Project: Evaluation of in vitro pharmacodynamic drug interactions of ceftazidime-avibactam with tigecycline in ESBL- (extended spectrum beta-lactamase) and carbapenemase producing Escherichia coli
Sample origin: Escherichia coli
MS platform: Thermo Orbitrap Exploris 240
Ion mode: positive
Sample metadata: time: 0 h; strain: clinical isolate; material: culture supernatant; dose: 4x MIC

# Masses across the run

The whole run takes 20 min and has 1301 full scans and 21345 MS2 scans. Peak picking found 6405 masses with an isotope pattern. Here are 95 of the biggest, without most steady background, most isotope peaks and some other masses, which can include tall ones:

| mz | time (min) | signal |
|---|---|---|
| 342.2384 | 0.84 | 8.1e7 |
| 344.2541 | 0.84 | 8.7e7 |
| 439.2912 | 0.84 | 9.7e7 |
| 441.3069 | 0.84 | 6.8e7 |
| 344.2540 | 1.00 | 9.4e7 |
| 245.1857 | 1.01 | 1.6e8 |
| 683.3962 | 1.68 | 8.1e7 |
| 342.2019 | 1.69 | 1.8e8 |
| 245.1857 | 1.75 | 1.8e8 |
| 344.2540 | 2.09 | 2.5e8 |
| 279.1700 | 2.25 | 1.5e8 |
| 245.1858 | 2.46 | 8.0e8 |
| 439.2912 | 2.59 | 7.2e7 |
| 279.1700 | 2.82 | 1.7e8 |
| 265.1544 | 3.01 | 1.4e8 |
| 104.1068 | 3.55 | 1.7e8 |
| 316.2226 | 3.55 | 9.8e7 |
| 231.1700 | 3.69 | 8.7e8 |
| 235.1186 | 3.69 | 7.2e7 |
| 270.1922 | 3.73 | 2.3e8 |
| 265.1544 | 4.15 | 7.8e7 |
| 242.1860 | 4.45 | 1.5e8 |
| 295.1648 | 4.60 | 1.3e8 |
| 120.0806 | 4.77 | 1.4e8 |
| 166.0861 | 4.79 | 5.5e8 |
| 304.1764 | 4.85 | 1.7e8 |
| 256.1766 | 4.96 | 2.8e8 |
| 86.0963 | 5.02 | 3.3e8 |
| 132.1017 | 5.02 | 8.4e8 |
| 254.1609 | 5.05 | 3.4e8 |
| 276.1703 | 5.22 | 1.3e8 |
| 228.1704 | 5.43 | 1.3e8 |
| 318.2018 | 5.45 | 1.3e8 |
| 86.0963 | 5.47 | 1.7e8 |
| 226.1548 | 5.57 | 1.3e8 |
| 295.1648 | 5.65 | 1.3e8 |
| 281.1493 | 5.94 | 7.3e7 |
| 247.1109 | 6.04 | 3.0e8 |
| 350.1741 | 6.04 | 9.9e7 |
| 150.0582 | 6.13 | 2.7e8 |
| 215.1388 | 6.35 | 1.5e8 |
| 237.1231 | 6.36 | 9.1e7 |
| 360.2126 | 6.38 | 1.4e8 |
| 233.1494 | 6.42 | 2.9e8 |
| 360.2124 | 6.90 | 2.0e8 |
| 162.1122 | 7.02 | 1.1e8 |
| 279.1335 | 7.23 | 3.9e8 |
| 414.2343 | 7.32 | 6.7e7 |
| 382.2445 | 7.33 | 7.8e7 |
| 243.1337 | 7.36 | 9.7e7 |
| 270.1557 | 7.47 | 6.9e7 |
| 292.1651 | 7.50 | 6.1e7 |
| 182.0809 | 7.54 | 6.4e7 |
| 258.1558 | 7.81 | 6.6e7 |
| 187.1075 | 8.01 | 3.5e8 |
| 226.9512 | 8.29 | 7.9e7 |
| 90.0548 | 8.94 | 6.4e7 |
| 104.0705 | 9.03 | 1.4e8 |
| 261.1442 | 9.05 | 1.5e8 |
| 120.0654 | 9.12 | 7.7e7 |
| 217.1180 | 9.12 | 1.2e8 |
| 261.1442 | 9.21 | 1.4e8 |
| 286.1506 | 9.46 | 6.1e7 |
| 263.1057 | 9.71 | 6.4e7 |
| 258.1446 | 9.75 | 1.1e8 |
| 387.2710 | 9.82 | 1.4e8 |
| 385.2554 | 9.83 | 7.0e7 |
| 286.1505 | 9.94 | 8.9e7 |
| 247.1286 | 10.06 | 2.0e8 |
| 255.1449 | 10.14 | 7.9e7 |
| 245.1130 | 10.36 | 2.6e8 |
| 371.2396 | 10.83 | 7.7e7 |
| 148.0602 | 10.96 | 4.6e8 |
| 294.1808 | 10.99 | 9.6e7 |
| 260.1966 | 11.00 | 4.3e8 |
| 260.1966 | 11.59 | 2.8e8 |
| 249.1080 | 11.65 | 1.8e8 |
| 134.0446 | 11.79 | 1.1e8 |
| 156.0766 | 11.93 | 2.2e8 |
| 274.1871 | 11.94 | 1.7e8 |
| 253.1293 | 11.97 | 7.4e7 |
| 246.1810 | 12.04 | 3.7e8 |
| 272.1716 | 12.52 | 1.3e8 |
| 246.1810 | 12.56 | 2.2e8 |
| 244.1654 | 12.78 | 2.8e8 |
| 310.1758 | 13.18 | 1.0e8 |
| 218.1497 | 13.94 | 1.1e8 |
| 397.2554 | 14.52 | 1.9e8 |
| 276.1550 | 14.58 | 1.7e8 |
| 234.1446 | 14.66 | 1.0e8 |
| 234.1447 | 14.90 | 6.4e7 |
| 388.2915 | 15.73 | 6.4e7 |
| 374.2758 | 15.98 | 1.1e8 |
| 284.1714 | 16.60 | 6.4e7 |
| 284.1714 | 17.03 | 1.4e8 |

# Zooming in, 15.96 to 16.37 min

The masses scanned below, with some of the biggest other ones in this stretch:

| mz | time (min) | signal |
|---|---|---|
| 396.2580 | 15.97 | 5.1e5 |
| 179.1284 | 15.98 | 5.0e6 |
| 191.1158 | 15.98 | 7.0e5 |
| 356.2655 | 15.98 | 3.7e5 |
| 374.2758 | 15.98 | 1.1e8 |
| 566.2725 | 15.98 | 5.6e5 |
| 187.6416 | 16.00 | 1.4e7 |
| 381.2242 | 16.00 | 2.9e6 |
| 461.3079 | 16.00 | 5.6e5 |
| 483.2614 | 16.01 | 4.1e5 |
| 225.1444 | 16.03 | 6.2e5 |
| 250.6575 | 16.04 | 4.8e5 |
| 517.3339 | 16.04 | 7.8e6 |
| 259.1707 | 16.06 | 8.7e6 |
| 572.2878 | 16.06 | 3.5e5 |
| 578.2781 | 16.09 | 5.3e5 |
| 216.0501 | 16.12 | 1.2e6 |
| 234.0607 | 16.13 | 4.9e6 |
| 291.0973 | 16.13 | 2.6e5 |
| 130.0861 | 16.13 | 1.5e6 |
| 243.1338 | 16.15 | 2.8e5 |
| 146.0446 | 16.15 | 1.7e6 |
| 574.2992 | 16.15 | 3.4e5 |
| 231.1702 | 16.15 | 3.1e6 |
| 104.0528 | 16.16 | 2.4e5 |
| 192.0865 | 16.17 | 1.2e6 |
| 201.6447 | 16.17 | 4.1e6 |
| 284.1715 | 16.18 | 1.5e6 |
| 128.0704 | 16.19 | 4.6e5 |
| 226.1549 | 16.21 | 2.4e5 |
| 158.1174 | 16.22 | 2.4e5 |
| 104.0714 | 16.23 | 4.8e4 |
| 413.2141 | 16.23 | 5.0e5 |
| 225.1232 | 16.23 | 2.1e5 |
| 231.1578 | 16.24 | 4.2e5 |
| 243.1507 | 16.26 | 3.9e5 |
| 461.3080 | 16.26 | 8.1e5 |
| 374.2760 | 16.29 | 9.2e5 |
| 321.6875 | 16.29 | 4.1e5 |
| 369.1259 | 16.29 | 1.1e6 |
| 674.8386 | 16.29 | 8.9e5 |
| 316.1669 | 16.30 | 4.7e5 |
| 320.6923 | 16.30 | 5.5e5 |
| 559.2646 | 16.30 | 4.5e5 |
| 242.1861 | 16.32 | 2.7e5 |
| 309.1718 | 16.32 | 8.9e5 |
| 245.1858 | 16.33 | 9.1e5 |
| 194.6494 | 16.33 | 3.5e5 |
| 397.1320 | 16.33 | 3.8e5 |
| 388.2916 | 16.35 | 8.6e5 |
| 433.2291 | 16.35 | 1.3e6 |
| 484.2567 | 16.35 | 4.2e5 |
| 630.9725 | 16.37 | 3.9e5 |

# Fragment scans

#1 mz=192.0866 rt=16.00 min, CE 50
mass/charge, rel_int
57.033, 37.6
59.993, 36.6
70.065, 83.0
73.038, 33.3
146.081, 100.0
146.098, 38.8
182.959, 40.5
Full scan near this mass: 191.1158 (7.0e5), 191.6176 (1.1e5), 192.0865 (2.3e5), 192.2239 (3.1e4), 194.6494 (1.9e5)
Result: Composition C7H14NO5+; not identified further. (p = 0.92). Likely class: Carboxylic acids and derivatives.
Annotated peaks:
  146.081 C6H12NO3+
  70.065 C4H8N+
  57.033 C3H5O+
Ranked candidates for C7H13NO5 [M+H]+:
  3,4,5-trihydroxy-1-(2-hydroxyethyl)piperidin-2-one, O=C1C(O)C(O)C(O)CN1CCO 16%
  2-[carboxymethyl(2-hydroxypropyl)amino]acetic acid, CC(O)CN(CC(=O)O)CC(=O)O 5%
  other 79%

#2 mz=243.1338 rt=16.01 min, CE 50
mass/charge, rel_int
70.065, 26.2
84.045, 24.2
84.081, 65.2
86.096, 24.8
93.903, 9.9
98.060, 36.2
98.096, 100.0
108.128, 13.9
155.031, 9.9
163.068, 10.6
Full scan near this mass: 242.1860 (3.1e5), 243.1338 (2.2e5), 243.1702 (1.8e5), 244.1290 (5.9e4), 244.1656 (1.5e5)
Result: Composition C11H19N2O4+; not identified further. (p = 0.99).
Annotated peaks:
  98.096 C6H12N+
  98.060 C5H8NO+
  86.096 C5H12N+
  84.081 C5H10N+
  84.045 C4H6NO+
  70.065 C4H8N+

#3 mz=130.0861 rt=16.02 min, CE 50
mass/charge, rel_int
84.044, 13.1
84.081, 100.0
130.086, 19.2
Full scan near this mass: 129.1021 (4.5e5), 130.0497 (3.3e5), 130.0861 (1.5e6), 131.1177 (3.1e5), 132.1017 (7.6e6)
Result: Composition C6H12NO2+; not identified further. (p = 1.00). Likely class: Carboxylic acids and derivatives.
Annotated peaks:
  130.086 precursor
  84.081 C5H10N+
  84.044 C4H6NO+

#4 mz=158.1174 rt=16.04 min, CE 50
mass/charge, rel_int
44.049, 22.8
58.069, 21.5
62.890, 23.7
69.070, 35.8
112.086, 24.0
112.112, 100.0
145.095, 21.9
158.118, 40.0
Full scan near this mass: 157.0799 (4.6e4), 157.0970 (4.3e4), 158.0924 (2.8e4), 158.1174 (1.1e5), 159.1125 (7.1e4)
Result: Composition C8H16NO2+; not identified further. (p = 1.00). Likely class: Carboxylic acids and derivatives.
Annotated peaks:
  158.118 precursor
  112.112 C7H14N+
  69.070 C5H9+
  44.049 C2H6N+

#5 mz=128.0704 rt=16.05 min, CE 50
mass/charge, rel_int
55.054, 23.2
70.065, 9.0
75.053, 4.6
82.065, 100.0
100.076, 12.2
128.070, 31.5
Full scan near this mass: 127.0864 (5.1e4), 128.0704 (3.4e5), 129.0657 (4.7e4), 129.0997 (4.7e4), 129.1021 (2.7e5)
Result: Composition C6H10NO2+; not identified further. (p = 1.00).
Annotated peaks:
  128.070 precursor
  100.076 C5H10NO+
  82.065 C5H8N+
  70.065 C4H8N+
  55.054 C4H7+
Ranked candidates:
  O=C(O)C1=NCCCC1 as [M+H]+ 31%
  Isoguvacine, O=C(O)C1=CCNCC1 as [M+H]+ 7%
  O=C(O)C1CCC(O)CN1 as [M+H-H2O]+ 4%
  4-Methylene-proline, C=C1CNC(C(=O)O)C1 as [M+H]+ 4%
  other 54%

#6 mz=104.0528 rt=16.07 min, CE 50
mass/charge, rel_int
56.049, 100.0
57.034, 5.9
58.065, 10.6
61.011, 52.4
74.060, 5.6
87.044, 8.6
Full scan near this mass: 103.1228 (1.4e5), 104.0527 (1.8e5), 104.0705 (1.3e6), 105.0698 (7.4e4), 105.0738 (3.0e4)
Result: Composition C4H10NS+; not identified further. Possibly formed in the source. (p = 1.00).
Annotated peaks:
  61.011 C2H5S+
  58.065 C3H8N+
  56.049 C3H6N+

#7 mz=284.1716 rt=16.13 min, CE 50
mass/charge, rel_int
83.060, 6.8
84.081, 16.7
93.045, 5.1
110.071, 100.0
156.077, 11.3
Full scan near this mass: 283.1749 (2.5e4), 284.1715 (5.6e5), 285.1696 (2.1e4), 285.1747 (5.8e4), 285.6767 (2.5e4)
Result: Tentatively Histidinyl-Lysine, NCCCCC(NC(=O)C(N)Cc1c[nH]cn1)C(=O)O or a related isomer (C12H21N5O3, [M+H]+). (p = 0.51). Likely class: Carboxylic acids and derivatives.
Annotated peaks:
  156.077 C6H10N3O2+
  110.071 C5H8N3+
  93.045 C5H5N2+
  84.081 C5H10N+
  83.060 C4H7N2+
Ranked candidates for C12H21N5O3 [M+H]+:
  Histidinyl-Lysine, NCCCCC(NC(=O)C(N)Cc1c[nH]cn1)C(=O)O 33%
  lysylhistidine, NCCCCC(N)C(=O)NC(Cc1cnc[nH]1)C(=O)O 14%
  other 53%

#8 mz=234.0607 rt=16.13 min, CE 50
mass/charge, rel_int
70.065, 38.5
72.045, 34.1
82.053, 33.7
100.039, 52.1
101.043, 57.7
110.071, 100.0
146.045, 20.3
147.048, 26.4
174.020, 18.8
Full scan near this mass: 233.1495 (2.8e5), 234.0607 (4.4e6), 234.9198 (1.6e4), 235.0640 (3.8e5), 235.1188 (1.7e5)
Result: Tentative composition C8H12NO7+.

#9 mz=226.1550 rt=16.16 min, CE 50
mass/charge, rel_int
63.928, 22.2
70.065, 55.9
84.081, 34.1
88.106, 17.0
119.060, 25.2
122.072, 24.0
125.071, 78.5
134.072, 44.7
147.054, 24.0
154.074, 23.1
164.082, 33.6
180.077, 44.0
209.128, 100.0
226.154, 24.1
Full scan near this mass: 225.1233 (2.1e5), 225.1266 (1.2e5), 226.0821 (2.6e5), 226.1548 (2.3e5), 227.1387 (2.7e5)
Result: Tentative composition C11H20N3O2+. (p = 0.82) The spectrum may be mixed.
Annotated peaks:
  226.154 precursor
  209.128 C11H17N2O2+
  164.082 C8H10N3O+
  154.074 C7H10N2O2+•
  134.072 C9H10O+•
  125.071 C6H9N2O+
  122.072 C6H8N3+
  119.060 C7H7N2+
  84.081 C5H10N+
  70.065 C4H8N+

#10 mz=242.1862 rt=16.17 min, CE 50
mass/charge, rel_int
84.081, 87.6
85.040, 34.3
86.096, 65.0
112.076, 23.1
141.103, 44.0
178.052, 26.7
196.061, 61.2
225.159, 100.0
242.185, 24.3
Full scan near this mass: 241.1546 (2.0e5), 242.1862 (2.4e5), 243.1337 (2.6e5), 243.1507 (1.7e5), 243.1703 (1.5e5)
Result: C12H24N3O2+; most likely C12H23N3O2 as [M+H]+. No structure assigned. (p = 0.71).
Annotated peaks:
  242.185 precursor
  225.159 C12H21N2O2+
  141.103 C7H13N2O+
  112.076 C6H10NO+
  86.096 C5H12N+
  85.040 C3H5N2O+
  84.081 C5H10N+
Ranked candidates for C12H23N3O2 [M+H]+:
  3-(4-aminobutyl)-6-(2-methylpropyl)piperazine-2,5-dione, CC(C)CC1NC(=O)C(CCCCN)NC1=O 34%
  3-(4-aminobutyl)-6-[(2S)-butan-2-yl]piperazine-2,5-dione, CCC(C)C1NC(=O)C(CCCCN)NC1=O (in silico) 12%
  other 54%

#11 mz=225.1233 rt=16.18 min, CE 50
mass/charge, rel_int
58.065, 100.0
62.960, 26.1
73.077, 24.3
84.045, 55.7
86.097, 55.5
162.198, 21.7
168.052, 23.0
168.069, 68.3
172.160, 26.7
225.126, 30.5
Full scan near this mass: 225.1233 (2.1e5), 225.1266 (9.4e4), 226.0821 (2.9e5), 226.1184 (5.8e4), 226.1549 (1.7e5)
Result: Composition C11H17N2O3+; not identified further. This scan alone may not settle the call. (p = 0.97).
Annotated peaks:
  168.052 C7H8N2O3+•
  86.097 C5H12N+
  84.045 C4H6NO+
  58.065 C3H8N+

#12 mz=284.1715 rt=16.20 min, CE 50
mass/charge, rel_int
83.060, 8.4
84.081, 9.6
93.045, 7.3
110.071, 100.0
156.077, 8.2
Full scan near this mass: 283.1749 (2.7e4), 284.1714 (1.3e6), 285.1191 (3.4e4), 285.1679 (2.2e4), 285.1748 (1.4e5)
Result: Tentatively Histidinyl-Lysine, NCCCCC(NC(=O)C(N)Cc1c[nH]cn1)C(=O)O or a related isomer (C12H21N5O3, [M+H]+). (p = 0.51). Likely class: Carboxylic acids and derivatives.
Annotated peaks:
  156.077 C6H10N3O2+
  110.071 C5H8N3+
  93.045 C5H5N2+
  84.081 C5H10N+
  83.060 C4H7N2+
Ranked candidates for C12H21N5O3 [M+H]+:
  Histidinyl-Lysine, NCCCCC(NC(=O)C(N)Cc1c[nH]cn1)C(=O)O 33%
  lysylhistidine, NCCCCC(N)C(=O)NC(Cc1cnc[nH]1)C(=O)O 14%
  other 53%

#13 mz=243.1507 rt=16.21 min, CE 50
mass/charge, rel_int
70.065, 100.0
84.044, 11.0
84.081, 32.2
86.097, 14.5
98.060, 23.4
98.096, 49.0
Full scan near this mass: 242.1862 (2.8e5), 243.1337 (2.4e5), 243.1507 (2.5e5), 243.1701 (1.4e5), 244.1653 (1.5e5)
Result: By mass alone: 98.096 C6H12N+, 98.060 C5H8NO+, 84.081 C5H10N+, 84.044 C4H6NO+, 70.065 C4H8N+. Possible markers: 84.081 (lysine or pipecolate immonium), 70.065 (proline immonium). The spectrum may be mixed.

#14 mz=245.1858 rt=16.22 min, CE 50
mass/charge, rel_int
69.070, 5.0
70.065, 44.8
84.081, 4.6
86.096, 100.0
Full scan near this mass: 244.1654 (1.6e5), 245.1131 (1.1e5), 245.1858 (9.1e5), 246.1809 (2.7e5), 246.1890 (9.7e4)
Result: Tentatively H-Leu-Ile-OH, CCC(C)C(NC(=O)C(N)CC(C)C)C(=O)O or a related isomer (C12H24N2O3, [M+H]+). (p = 0.57). Likely class: Carboxylic acids and derivatives.
Annotated peaks:
  86.096 C5H12N+
  84.081 C5H10N+
  70.065 C4H8N+
  69.070 C5H9+

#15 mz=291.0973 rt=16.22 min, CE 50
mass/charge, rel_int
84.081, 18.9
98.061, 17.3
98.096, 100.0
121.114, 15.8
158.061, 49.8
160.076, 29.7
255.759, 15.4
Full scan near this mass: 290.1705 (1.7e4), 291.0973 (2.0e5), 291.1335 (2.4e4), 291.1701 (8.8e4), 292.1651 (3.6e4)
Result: Composition C14H15N2O5+; not identified further. This scan alone may not settle the call.

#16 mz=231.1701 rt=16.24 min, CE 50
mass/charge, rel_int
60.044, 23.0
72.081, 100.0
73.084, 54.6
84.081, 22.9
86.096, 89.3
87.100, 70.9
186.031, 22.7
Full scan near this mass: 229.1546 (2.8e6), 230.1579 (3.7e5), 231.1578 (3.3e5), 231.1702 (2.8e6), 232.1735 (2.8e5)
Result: C11H23N2O3+; most likely C11H22N2O3 as [M+H]+. No structure assigned. (p = 0.96). Likely class: Carboxylic acids and derivatives.
Annotated peaks:
  86.096 C5H12N+
  84.081 C5H10N+
  72.081 C4H10N+
  60.044 C2H6NO+
Ranked candidates for C11H22N2O3 [M+H]+:
  Valylleucine, CC(C)CC(NC(=O)C(N)C(C)C)C(=O)O 13%
  ValylIsoleucine, CCC(C)C(NC(=O)C(N)C(C)C)C(=O)O 9%
  other 78%

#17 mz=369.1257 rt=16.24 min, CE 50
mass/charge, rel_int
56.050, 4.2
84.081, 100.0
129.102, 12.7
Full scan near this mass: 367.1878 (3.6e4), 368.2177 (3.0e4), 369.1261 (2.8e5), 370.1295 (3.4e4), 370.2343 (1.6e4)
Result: C12H25N4O5S2+; most likely C12H24N4O5S2 as [M+H]+. No structure assigned. (p = 0.82).
Annotated peaks:
  129.102 C6H13N2O+
  84.081 C5H10N+
  56.050 C3H6N+
Ranked candidates for C12H24N4O5S2 [M+H]+:
  NCCCCC(N)C(=O)NC(CSSCC(N)C(=O)O)C(=O)O (in silico) 23%
  other 77%

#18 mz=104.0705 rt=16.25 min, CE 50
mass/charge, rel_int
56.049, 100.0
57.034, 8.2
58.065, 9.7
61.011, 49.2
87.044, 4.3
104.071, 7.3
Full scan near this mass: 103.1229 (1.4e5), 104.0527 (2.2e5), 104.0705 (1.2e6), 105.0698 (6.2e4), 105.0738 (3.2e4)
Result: C4H10NO2+; most likely C4H9NO2 as [M+H]+. No structure assigned. (p = 0.86).
Annotated peaks:
  104.071 precursor
  87.044 C4H7O2+
  58.065 C3H8N+
  57.034 C3H5O+
  56.049 C3H6N+
Ranked candidates for C4H9NO2 [M+H]+:
  (3-aminooxetan-3-yl)methanol, NC1(CO)COC1 11%
  other 89%

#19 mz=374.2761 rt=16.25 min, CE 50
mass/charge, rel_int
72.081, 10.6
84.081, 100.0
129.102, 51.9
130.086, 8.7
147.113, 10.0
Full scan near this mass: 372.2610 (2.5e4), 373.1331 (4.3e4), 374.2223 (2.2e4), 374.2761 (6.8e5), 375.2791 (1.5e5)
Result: Tentatively lysylvalyllysine, CC(C)C(NC(=O)C(N)CCCCN)C(=O)NC(CCCCN)C(=O)O or a related isomer (C17H35N5O4, [M+H]+). (p = 0.52). Likely class: Polypeptides.
Annotated peaks:
  147.113 C6H15N2O2+
  130.086 C6H12NO2+
  129.102 C6H13N2O+
  84.081 C5H10N+
  72.081 C4H10N+

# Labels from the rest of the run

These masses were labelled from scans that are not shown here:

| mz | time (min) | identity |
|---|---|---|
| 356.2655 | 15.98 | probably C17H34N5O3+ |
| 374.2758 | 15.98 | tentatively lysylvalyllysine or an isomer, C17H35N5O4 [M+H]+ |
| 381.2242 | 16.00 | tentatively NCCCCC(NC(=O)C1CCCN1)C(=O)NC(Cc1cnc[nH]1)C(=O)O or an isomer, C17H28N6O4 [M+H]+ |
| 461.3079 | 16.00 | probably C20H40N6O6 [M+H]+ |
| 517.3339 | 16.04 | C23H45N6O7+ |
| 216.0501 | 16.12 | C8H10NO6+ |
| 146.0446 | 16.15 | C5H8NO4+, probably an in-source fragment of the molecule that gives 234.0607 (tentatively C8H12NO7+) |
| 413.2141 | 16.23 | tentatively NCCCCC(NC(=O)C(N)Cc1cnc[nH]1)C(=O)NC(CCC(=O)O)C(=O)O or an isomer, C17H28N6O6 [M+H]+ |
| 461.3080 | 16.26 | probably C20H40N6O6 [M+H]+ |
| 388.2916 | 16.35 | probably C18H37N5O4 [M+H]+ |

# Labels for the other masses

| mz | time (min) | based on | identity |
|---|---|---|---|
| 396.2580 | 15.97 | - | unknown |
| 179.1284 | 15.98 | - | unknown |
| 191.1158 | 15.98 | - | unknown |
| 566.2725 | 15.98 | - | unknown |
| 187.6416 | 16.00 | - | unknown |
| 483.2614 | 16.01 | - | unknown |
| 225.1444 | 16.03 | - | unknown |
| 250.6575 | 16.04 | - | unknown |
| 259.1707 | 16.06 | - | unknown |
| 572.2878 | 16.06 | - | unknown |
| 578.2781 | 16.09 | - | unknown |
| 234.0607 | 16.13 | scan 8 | tentatively C8H12NO7+ |
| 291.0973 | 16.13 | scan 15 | probably C14H15N2O5+ |
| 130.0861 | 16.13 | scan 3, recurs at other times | C6H12NO2+ (perhaps background, or a peak's tail) |
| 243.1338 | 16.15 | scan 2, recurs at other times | C11H19N2O4+ (perhaps background, or a peak's tail) |
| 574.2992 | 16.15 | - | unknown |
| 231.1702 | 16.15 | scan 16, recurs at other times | probably C11H22N2O3 [M+H]+ (perhaps background, or a peak's tail) |
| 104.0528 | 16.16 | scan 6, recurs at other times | C4H10NS+ (perhaps background, or a peak's tail) |
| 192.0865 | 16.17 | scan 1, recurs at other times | C7H14NO5+ (perhaps background, or a peak's tail) |
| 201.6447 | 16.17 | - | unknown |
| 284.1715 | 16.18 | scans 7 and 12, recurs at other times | tentatively Histidinyl-Lysine or an isomer, C12H21N5O3 [M+H]+ (perhaps background, or a peak's tail) |
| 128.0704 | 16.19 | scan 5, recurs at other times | C6H10NO2+ (perhaps background, or a peak's tail) |
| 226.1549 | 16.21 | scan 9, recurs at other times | tentatively C11H20N3O2+ (the spectrum may be mixed) (perhaps background, or a peak's tail) |
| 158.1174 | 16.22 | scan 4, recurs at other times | C8H16NO2+ (perhaps background, or a peak's tail) |
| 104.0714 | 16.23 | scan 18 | probably C4H9NO2 [M+H]+ |
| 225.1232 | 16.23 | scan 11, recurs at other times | probably C11H17N2O3+ (perhaps background, or a peak's tail) |
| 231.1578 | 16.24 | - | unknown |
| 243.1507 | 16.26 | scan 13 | unknown |
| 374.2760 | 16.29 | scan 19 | tentatively lysylvalyllysine or an isomer, C17H35N5O4 [M+H]+ |
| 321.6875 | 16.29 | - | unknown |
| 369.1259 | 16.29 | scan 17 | probably C12H24N4O5S2 [M+H]+ |
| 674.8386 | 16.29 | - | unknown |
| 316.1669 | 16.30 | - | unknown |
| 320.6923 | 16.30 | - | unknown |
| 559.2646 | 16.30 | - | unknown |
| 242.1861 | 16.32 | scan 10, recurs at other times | probably C12H23N3O2 [M+H]+ (perhaps background, or a peak's tail) |
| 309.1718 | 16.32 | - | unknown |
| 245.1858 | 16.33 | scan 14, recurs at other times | tentatively H-Leu-Ile-OH or an isomer, C12H24N2O3 [M+H]+ (perhaps background, or a peak's tail) |
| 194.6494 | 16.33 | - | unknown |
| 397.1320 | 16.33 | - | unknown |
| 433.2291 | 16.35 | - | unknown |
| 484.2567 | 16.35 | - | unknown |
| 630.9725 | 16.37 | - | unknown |